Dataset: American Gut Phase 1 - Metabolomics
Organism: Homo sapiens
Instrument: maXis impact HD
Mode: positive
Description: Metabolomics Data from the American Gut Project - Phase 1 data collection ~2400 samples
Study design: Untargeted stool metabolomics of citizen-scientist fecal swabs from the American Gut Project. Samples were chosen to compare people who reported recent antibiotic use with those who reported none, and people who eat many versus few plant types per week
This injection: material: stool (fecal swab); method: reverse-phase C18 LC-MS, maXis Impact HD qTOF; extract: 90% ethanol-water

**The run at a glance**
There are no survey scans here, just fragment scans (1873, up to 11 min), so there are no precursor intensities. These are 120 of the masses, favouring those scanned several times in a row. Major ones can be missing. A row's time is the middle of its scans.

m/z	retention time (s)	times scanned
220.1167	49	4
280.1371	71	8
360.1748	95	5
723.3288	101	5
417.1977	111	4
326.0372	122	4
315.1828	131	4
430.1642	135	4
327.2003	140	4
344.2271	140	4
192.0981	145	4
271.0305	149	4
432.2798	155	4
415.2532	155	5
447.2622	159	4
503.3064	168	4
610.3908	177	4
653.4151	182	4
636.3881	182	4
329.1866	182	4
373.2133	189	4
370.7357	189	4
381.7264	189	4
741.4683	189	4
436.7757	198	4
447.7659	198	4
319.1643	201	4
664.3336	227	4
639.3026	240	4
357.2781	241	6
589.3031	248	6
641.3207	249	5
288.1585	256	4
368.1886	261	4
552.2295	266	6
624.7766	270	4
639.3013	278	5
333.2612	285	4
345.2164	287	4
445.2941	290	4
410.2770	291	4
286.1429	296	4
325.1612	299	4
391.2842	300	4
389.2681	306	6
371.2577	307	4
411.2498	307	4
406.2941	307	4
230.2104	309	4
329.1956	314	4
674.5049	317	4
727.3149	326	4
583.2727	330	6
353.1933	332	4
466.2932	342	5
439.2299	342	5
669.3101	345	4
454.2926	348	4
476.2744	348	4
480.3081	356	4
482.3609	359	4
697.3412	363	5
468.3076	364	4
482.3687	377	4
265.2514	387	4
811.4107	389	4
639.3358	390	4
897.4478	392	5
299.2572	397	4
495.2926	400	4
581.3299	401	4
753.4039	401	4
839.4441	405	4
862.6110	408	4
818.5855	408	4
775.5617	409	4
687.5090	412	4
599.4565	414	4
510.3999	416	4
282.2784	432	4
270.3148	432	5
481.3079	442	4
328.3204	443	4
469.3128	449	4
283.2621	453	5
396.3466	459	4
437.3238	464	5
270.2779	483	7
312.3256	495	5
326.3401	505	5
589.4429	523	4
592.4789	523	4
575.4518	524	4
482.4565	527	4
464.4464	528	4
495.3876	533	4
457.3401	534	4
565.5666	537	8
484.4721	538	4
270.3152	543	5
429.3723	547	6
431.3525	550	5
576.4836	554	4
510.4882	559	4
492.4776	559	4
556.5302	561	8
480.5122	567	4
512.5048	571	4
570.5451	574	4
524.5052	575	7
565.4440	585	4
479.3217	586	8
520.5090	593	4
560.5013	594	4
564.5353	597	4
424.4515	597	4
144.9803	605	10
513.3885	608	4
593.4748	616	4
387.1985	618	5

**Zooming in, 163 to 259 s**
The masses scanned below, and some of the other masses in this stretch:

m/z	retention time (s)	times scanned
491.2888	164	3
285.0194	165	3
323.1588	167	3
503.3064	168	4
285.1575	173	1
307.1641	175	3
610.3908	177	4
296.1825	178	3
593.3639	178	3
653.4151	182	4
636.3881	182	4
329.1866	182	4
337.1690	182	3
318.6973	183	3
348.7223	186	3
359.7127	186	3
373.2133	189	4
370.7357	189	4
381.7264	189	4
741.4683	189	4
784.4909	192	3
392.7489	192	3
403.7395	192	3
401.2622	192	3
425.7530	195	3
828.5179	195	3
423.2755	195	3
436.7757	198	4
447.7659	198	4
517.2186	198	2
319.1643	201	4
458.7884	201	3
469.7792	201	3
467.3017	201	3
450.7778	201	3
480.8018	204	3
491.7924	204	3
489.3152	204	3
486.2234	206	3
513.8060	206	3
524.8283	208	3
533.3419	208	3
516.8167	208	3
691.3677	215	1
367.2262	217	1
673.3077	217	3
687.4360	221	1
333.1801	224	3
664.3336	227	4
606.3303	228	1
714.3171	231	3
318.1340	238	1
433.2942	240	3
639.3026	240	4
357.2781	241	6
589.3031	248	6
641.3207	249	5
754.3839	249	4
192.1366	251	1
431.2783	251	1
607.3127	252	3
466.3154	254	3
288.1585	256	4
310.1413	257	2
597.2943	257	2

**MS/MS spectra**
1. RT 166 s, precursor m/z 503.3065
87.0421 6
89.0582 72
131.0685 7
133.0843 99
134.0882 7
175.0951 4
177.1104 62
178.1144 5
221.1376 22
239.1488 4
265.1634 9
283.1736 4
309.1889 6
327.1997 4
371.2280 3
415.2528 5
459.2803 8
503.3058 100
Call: Putatively undecaethylene glycol (C22H46O12, [M+H]+): OCCOCCOCCOCCOCCOCCOCCOCCOCCOCCOCCO. Compound class: Organic oxygen compounds / Organooxygen compounds.
Peak assignments: 87.0421 C4H7O2+ | 89.0582 C4H9O2+ from *CCOCCO | 131.0685 C6H11O3+ | 133.0843 C6H13O3+ from *CCOCCOCCO | 175.0951 C8H15O4+ | 177.1104 C8H17O4+ from *CCOCCOCCOCCO | 221.1376 C10H21O5+ from *CCOCCOCCOCCOCCO | 265.1634 C12H25O6+ from *CCOCCOCCOCCOCCOCCO | 283.1736 C12H27O7+ from *OCCOCCOCCOCCOCCOCCO | 327.1997 C14H31O8+ from *OCCOCCOCCOCCOCCOCCOCCO | 503.3058 precursor

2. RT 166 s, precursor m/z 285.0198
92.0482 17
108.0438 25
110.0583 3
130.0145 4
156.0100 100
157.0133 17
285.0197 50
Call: [M+H]+ of C10H9ClN4O2S. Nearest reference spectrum Sulfachloropyridazine, Nc1ccc(S(=O)(=O)Nc2ccc(Cl)nn2)cc1; the fit is partial, so an isomer is as likely. Alternative with the same formula: Sulfaclozine (Nc1ccc(S(=O)(=O)Nc2cncc(Cl)n2)cc1). Belongs to Benzene and substituted derivatives.
Peak assignments: 92.0482 C6H6N+ (loss of C4H4ClN3O2S) | 108.0438 C6H6NO+ (loss of C4H4ClN3OS) | 110.0583 C6H8NO+ (loss of C4H2ClN3OS) | 130.0145 C4H5ClN3+ (loss of C6H5NO2S) | 156.0100 C6H6NO2S+ (loss of C4H4ClN3) | 285.0197 precursor

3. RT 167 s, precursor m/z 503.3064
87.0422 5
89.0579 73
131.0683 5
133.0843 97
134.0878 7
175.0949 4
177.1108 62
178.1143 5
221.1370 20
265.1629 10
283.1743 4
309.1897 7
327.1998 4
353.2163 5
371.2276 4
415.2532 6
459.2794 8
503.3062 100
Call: Neutral formula C22H46O12 ([M+H]+); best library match undecaethylene glycol, SMILES OCCOCCOCCOCCOCCOCCOCCOCCOCCOCCOCCO. (Organic oxygen compounds > Organooxygen compounds).
Peak assignments: 87.0422 C4H7O2+ | 89.0579 C4H9O2+ from *CCOCCO | 131.0683 C6H11O3+ | 133.0843 C6H13O3+ from *CCOCCOCCO | 175.0949 C8H15O4+ | 177.1108 C8H17O4+ from *CCOCCOCCOCCO | 221.1370 C10H21O5+ from *CCOCCOCCOCCOCCO | 265.1629 C12H25O6+ from *CCOCCOCCOCCOCCOCCO | 283.1743 C12H27O7+ from *OCCOCCOCCOCCOCCOCCO | 327.1998 C14H31O8+ from *OCCOCCOCCOCCOCCOCCOCCO | 503.3062 precursor

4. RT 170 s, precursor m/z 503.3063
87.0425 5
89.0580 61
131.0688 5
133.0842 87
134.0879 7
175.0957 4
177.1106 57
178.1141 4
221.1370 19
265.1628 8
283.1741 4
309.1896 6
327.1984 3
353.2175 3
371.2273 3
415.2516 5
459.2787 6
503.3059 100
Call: Level 2: undecaethylene glycol | C22H46O12 | [M+H]+ | OCCOCCOCCOCCOCCOCCOCCOCCOCCOCCOCCO. Belongs to Organooxygen compounds.
Peak assignments: 87.0425 C4H7O2+ | 89.0580 C4H9O2+ from *CCOCCO | 131.0688 C6H11O3+ | 133.0842 C6H13O3+ from *CCOCCOCCO | 175.0957 C8H15O4+ | 177.1106 C8H17O4+ from *CCOCCOCCOCCO | 221.1370 C10H21O5+ from *CCOCCOCCOCCOCCO | 265.1628 C12H25O6+ from *CCOCCOCCOCCOCCOCCO | 283.1741 C12H27O7+ from *OCCOCCOCCOCCOCCOCCO | 327.1984 C14H31O8+ from *OCCOCCOCCOCCOCCOCCOCCO | 503.3059 precursor

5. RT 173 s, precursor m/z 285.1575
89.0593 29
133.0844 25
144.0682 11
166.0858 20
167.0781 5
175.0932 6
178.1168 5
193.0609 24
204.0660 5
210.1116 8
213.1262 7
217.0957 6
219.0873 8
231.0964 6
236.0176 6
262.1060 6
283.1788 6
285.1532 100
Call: Low-mass fragments fit 89.0593 C4H9O2+. Formula: undetermined. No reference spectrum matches.

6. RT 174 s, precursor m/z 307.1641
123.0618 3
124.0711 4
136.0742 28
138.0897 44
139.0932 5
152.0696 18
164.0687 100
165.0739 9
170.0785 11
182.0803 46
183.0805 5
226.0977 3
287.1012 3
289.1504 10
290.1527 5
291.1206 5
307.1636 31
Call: The ion is C16H23N2O4+.
Peak assignments: 136.0742 C8H10NO+ (loss of C8H13NO3) | 138.0897 C8H12NO+ (loss of C8H11NO3) | 152.0696 C8H10NO2+ (loss of C8H13NO2) | 164.0687 C9H10NO2+ (loss of C7H13NO2) | 170.0785 C8H12NO3+ (loss of C8H11NO) | 182.0803 C9H12NO3+ (loss of C7H11NO) | 289.1504 C16H21N2O3+ (loss of H2O) | 307.1636 precursor

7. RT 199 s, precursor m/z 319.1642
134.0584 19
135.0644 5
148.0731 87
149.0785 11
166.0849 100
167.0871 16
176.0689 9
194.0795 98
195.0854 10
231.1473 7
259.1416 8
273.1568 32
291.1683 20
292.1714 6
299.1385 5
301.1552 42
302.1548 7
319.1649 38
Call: Likely formula C17H22N2O4 ([M+H]+, ion C17H23N2O4+).
Peak assignments: 134.0584 C8H8NO+ (loss of C9H15NO3) | 166.0849 C9H12NO2+ (loss of C8H11NO2) | 176.0689 C10H10NO2+ (loss of C7H13NO2) | 194.0795 C10H12NO3+ (loss of C7H11NO) | 231.1473 C14H19N2O+ (loss of C3H4O3) | 259.1416 C15H19N2O2+ (loss of C2H4O2) | 273.1568 C16H21N2O2+ (loss of CH2O2) | 291.1683 C16H23N2O3+ (loss of CO) | 319.1649 precursor

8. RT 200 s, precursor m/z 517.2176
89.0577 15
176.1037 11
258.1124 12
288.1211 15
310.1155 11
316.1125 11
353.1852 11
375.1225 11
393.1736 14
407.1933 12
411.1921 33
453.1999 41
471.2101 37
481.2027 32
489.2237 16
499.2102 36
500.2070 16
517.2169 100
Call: Neutral losses: CH2O2 to 471.2101, CH2O2 + H2O to 453.1999. Low-mass fragments fit 89.0577 C4H9O2+. Formula: undetermined. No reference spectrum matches.

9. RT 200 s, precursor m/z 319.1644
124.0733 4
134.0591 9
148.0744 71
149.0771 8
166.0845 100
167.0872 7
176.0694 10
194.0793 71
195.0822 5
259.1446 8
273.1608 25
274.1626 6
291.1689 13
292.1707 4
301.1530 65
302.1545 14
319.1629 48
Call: Likely formula C17H22N2O4 ([M+H]+, ion C17H23N2O4+).
Peak assignments: 134.0591 C8H8NO+ (loss of C9H15NO3) | 148.0744 C9H10NO+ (loss of C8H13NO3) | 166.0845 C9H12NO2+ (loss of C8H11NO2) | 176.0694 C10H10NO2+ (loss of C7H13NO2) | 194.0793 C10H12NO3+ (loss of C7H11NO) | 291.1689 C16H23N2O3+ (loss of CO) | 301.1530 C17H21N2O3+ (loss of H2O) | 319.1629 precursor

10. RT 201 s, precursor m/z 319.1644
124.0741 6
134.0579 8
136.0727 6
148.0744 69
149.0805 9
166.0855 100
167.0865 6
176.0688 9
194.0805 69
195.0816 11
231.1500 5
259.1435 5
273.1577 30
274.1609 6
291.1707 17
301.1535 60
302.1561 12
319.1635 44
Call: Likely formula C17H22N2O4 ([M+H]+, ion C17H23N2O4+).
Peak assignments: 124.0741 C7H10NO+ (loss of C10H13NO3) | 134.0579 C8H8NO+ (loss of C9H15NO3) | 148.0744 C9H10NO+ (loss of C8H13NO3) | 166.0855 C9H12NO2+ (loss of C8H11NO2) | 176.0688 C10H10NO2+ (loss of C7H13NO2) | 194.0805 C10H12NO3+ (loss of C7H11NO) | 259.1435 C15H19N2O2+ (loss of C2H4O2) | 273.1577 C16H21N2O2+ (loss of CH2O2) | 301.1535 C17H21N2O3+ (loss of H2O) | 319.1635 precursor

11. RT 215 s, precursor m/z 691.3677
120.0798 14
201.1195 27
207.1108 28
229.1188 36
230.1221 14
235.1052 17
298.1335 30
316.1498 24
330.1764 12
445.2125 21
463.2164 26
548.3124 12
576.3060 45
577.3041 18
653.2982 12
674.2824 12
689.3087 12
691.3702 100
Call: Low-mass fragments fit 120.0798 C8H10N+. Formula: undetermined. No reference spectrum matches.

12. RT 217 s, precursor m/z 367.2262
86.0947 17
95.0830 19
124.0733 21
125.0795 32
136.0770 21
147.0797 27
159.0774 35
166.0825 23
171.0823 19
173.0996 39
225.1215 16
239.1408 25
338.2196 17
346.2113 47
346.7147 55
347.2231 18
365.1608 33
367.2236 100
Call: Low-mass fragments fit 86.0947 C5H12N+. Formula: undetermined. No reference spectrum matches.

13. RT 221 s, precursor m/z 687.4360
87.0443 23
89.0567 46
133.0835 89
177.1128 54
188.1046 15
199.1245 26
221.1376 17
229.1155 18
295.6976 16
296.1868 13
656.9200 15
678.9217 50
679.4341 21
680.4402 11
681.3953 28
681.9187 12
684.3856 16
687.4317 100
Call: Low-mass fragments fit 87.0443 C4H7O2+. Formula: undetermined. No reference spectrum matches.

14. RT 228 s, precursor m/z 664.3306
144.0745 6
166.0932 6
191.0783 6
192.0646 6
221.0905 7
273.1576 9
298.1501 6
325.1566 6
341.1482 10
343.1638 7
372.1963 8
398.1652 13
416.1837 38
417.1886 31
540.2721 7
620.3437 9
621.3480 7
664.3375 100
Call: Low-mass fragments fit 144.0745 C5H10N3O2+. Formula: undetermined. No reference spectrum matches.

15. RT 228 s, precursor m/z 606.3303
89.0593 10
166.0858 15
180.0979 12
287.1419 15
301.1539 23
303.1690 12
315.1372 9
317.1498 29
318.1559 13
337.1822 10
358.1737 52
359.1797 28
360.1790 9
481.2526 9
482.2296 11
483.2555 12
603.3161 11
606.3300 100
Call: Low-mass fragments fit 89.0593 C4H9O2+. Formula: undetermined. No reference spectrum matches.

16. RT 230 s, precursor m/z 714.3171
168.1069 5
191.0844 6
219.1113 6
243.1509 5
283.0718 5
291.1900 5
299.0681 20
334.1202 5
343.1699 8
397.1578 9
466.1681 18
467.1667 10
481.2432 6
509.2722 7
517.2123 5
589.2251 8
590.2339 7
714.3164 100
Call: Level 4: C38H41F2N7O5 | [M+H]+.

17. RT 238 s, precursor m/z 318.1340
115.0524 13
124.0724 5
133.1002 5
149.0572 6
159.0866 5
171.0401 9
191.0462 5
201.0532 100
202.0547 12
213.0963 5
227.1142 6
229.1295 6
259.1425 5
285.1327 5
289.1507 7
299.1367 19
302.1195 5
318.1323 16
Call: Best ion formula, uncertain: C17H20NO5+.
Peak assignments: 115.0524 C9H7+ | 133.1002 C10H13+ (loss of C7H7NO5) | 149.0572 C9H9O2+ (loss of C8H11NO3) | 201.0532 C12H9O3+ (loss of C5H11NO2) | 318.1323 precursor

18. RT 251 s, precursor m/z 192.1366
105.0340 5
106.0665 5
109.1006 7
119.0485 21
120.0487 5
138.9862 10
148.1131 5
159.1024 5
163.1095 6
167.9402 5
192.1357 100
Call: Tentatively DEET, CCN(CC)C(=O)c1cccc(C)c1 (C12H17NO, [M+H]+). Likely class: Benzene and substituted derivatives. A better scan would help confirm this.
Possible structures for C12H17NO [M+H]+ (probability): DEET, CCN(CC)C(=O)c1cccc(C)c1: 0.51 | none of these: 0.49
Peak assignments: 109.1006 C8H13+ (loss of C4H5NO) | 119.0485 C8H7O+ (loss of C4H11N) | 159.1024 C11H13N+• | 163.1095 C11H15O+ (loss of CH3N) | 192.1357 precursor

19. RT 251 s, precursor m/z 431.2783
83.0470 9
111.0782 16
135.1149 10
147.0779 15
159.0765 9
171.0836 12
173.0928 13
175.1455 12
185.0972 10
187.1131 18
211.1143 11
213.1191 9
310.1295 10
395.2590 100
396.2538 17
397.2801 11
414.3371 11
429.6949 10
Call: Best ion formula, uncertain: C26H39O5+.

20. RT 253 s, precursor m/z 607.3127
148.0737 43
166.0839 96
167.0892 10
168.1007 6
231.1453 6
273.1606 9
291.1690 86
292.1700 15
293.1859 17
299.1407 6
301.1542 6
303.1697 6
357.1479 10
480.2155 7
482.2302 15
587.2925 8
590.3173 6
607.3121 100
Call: Best ion formula, uncertain: C33H43N4O7+. Likely class: Tetrapyrroles and derivatives.
Peak assignments: 148.0737 C9H10NO+ | 166.0839 C9H12NO2+ | 168.1007 C9H14NO2+ | 273.1606 C21H21+ | 291.1690 C16H23N2O3+ | 299.1407 C22H19O+ | 357.1479 C24H21O3+ | 480.2155 C31H30NO4+ | 482.2302 C31H32NO4+ | 607.3121 precursor

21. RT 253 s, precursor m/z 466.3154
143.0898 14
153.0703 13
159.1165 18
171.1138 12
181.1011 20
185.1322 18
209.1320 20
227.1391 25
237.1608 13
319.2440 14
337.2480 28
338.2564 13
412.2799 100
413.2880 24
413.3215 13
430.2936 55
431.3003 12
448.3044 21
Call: glycocholic acid, CC(CCC(=O)NCC(=O)O)C1CCC2C3C(O)CC4CC(O)CCC4(C)C3CC(O)C12C or a close isomer (C26H43NO6, [M+H]+). Likely class: Steroids and steroid derivatives.
Possible structures for C26H43NO6 [M+H]+ (probability): glycocholic acid, CC(CCC(=O)NCC(=O)O)C1CCC2C3C(O)CC4CC(O)CCC4(C)C3CC(O)C12C: 0.46 | CC(CCC(=O)NCC(=O)O)C1CCC2C3(O)CCC4CC(O)CCC4(C)C3CC(O)C12C: 0.09 | glycohyocholic acid, CC(CCC(=O)NCC(=O)O)C1CCC2C3C(O)C(O)C4CC(O)CCC4(C)C3CCC12C: 0.08 | CC(CCC(=O)O)C1CCC2C3C(O)CC4CC(O)CC(C(=O)CN)C4(C)C3CC(O)C12C: 0.04 | none of these: 0.33
Peak assignments: 159.1165 C12H15+ | 185.1322 C14H17+ | 209.1320 C16H17+ | 237.1608 C18H21+ | 319.2440 C17H35O5+ (loss of C9H9NO) | 337.2480 C24H33O+ | 338.2564 C24H34O+• | 412.2799 C26H38NO3+ (loss of 3 H2O) | 413.2880 C23H41O6+ (loss of C3H3N) | 430.2936 C26H40NO4+ (loss of 2 H2O) | 431.3003 C26H41NO4+• | 448.3044 C26H42NO5+ (loss of H2O)

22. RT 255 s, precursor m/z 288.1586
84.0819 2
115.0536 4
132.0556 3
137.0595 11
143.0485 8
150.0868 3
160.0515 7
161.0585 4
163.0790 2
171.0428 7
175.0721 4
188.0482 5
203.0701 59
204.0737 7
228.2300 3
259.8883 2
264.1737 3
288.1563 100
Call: The ion is C17H22NO3+.

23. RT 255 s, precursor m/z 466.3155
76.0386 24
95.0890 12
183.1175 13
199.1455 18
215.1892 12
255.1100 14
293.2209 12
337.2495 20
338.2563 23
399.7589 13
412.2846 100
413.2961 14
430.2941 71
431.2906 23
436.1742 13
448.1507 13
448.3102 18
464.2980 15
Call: The ion is C26H44NO6+.

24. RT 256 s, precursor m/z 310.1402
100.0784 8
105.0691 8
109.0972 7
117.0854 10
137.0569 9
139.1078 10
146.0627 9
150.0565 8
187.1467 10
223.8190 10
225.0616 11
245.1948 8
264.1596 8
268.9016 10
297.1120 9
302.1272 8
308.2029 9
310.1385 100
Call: The ion is C17H21NNaO3+. This ion alone may not settle the call.

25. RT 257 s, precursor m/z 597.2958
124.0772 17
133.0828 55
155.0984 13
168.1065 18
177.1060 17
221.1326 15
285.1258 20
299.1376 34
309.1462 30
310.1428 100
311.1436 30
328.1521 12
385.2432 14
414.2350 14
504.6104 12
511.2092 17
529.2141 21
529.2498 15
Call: Tentatively Feruperin, COc1cc(C=CC=CC(=O)N2CCCCC2)ccc1O (C17H21NO3, [2M+Na]+). This ion alone may not settle the call.
Peak assignments: 285.1258 C21H17O+ | 309.1462 C20H21O3+ | 310.1428 C19H20NO3+ | 328.1521 C19H22NO4+ | 414.2350 C26H33NNaO2+ (loss of C8H9NO4)

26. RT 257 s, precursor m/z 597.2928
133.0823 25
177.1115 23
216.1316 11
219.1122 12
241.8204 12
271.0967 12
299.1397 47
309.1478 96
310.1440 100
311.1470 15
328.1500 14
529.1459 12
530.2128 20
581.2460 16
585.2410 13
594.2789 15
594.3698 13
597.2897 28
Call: Tentatively Feruperin, COc1cc(C=CC=CC(=O)N2CCCCC2)ccc1O (C17H21NO3, [2M+Na]+). Likely class: Phenols. This ion alone may not settle the call.
Peak assignments: 271.0967 C19H13NO+• | 310.1440 C22H18N2+• | 597.2897 precursor

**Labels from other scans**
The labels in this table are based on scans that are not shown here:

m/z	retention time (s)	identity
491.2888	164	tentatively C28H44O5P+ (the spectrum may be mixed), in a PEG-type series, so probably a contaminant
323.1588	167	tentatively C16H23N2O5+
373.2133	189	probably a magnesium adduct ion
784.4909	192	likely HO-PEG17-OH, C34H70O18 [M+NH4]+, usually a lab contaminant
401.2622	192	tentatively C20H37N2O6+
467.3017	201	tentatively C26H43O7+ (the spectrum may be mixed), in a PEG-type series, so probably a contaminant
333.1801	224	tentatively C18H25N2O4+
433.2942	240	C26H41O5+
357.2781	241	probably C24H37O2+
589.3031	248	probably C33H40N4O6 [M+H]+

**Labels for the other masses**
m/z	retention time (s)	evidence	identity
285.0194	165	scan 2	tentatively Sulfachloropyridazine or an isomer, C10H9ClN4O2S [M+H]+, often an added standard
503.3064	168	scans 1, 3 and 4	putatively undecaethylene glycol, C22H46O12 [M+H]+, usually a lab contaminant
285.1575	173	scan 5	not assigned
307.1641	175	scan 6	C16H23N2O4+
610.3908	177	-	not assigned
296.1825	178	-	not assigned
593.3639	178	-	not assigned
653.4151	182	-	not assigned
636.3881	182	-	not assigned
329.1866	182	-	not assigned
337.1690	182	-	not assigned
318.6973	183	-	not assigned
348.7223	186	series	likely a PEG-type polymer or detergent, one of a series with steps of C2H4O
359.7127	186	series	likely a PEG-type polymer or detergent, one of a series with steps of C2H4O
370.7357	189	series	likely a PEG-type polymer or detergent, one of a series with steps of C2H4O
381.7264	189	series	likely a PEG-type polymer or detergent, one of a series with steps of C2H4O
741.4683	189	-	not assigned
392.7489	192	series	likely a PEG-type polymer or detergent, one of a series with steps of C2H4O
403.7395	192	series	likely a PEG-type polymer or detergent, one of a series with steps of C2H4O
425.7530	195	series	likely a PEG-type polymer or detergent, one of a series with steps of C2H4O
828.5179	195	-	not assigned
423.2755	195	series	likely a PEG-type polymer or detergent, one of a series with steps of C2H4O
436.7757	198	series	likely a PEG-type polymer or detergent, one of a series with steps of C2H4O
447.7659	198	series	likely a PEG-type polymer or detergent, one of a series with steps of C2H4O
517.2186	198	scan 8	not assigned
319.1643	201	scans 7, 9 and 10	probably C17H22N2O4 [M+H]+
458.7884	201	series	likely a PEG-type polymer or detergent, one of a series with steps of C2H4O
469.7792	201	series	likely a PEG-type polymer or detergent, one of a series with steps of C2H4O
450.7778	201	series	likely a PEG-type polymer or detergent, one of a series with steps of C2H4O
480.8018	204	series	likely a PEG-type polymer or detergent, one of a series with steps of C2H4O
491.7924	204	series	likely a PEG-type polymer or detergent, one of a series with steps of C2H4O
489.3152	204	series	likely a PEG-type polymer or detergent, one of a series with steps of C2H4O
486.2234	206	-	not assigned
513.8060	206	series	likely a PEG-type polymer or detergent, one of a series with steps of C2H4O
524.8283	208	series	likely a PEG-type polymer or detergent, one of a series with steps of C2H4O
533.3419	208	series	likely a PEG-type polymer or detergent, one of a series with steps of C2H4O
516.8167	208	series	likely a PEG-type polymer or detergent, one of a series with steps of C2H4O
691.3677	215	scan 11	not assigned
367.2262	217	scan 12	not assigned
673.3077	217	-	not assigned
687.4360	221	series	likely a PEG-type polymer or detergent, one of a series with steps of C2H4O
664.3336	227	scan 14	not assigned
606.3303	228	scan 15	not assigned
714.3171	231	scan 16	probably C38H41F2N7O5 [M+H]+
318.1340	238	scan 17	tentatively C17H20NO5+
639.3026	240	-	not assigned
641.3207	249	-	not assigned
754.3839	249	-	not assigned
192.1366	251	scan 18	tentatively DEET, C12H17NO [M+H]+
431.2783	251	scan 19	tentatively C26H39O5+
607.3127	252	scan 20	tentatively C33H43N4O7+
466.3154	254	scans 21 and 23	glycocholic acid or an isomer, C26H43NO6 [M+H]+
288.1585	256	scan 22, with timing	probably [M+H]+ of the molecule that gives 597.2943 (tentatively Feruperin)
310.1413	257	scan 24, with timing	probably [M+Na]+ of the molecule that gives 597.2943 (tentatively Feruperin)
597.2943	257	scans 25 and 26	tentatively Feruperin, C17H21NO3 [2M+Na]+

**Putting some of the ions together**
- At 257 s, 3 masses probably come from one molecule, tentatively Feruperin (C17H21NO3): 597.2943 [2M+Na]+, 288.1585 [M+H]+ and 310.1413 [M+Na]+.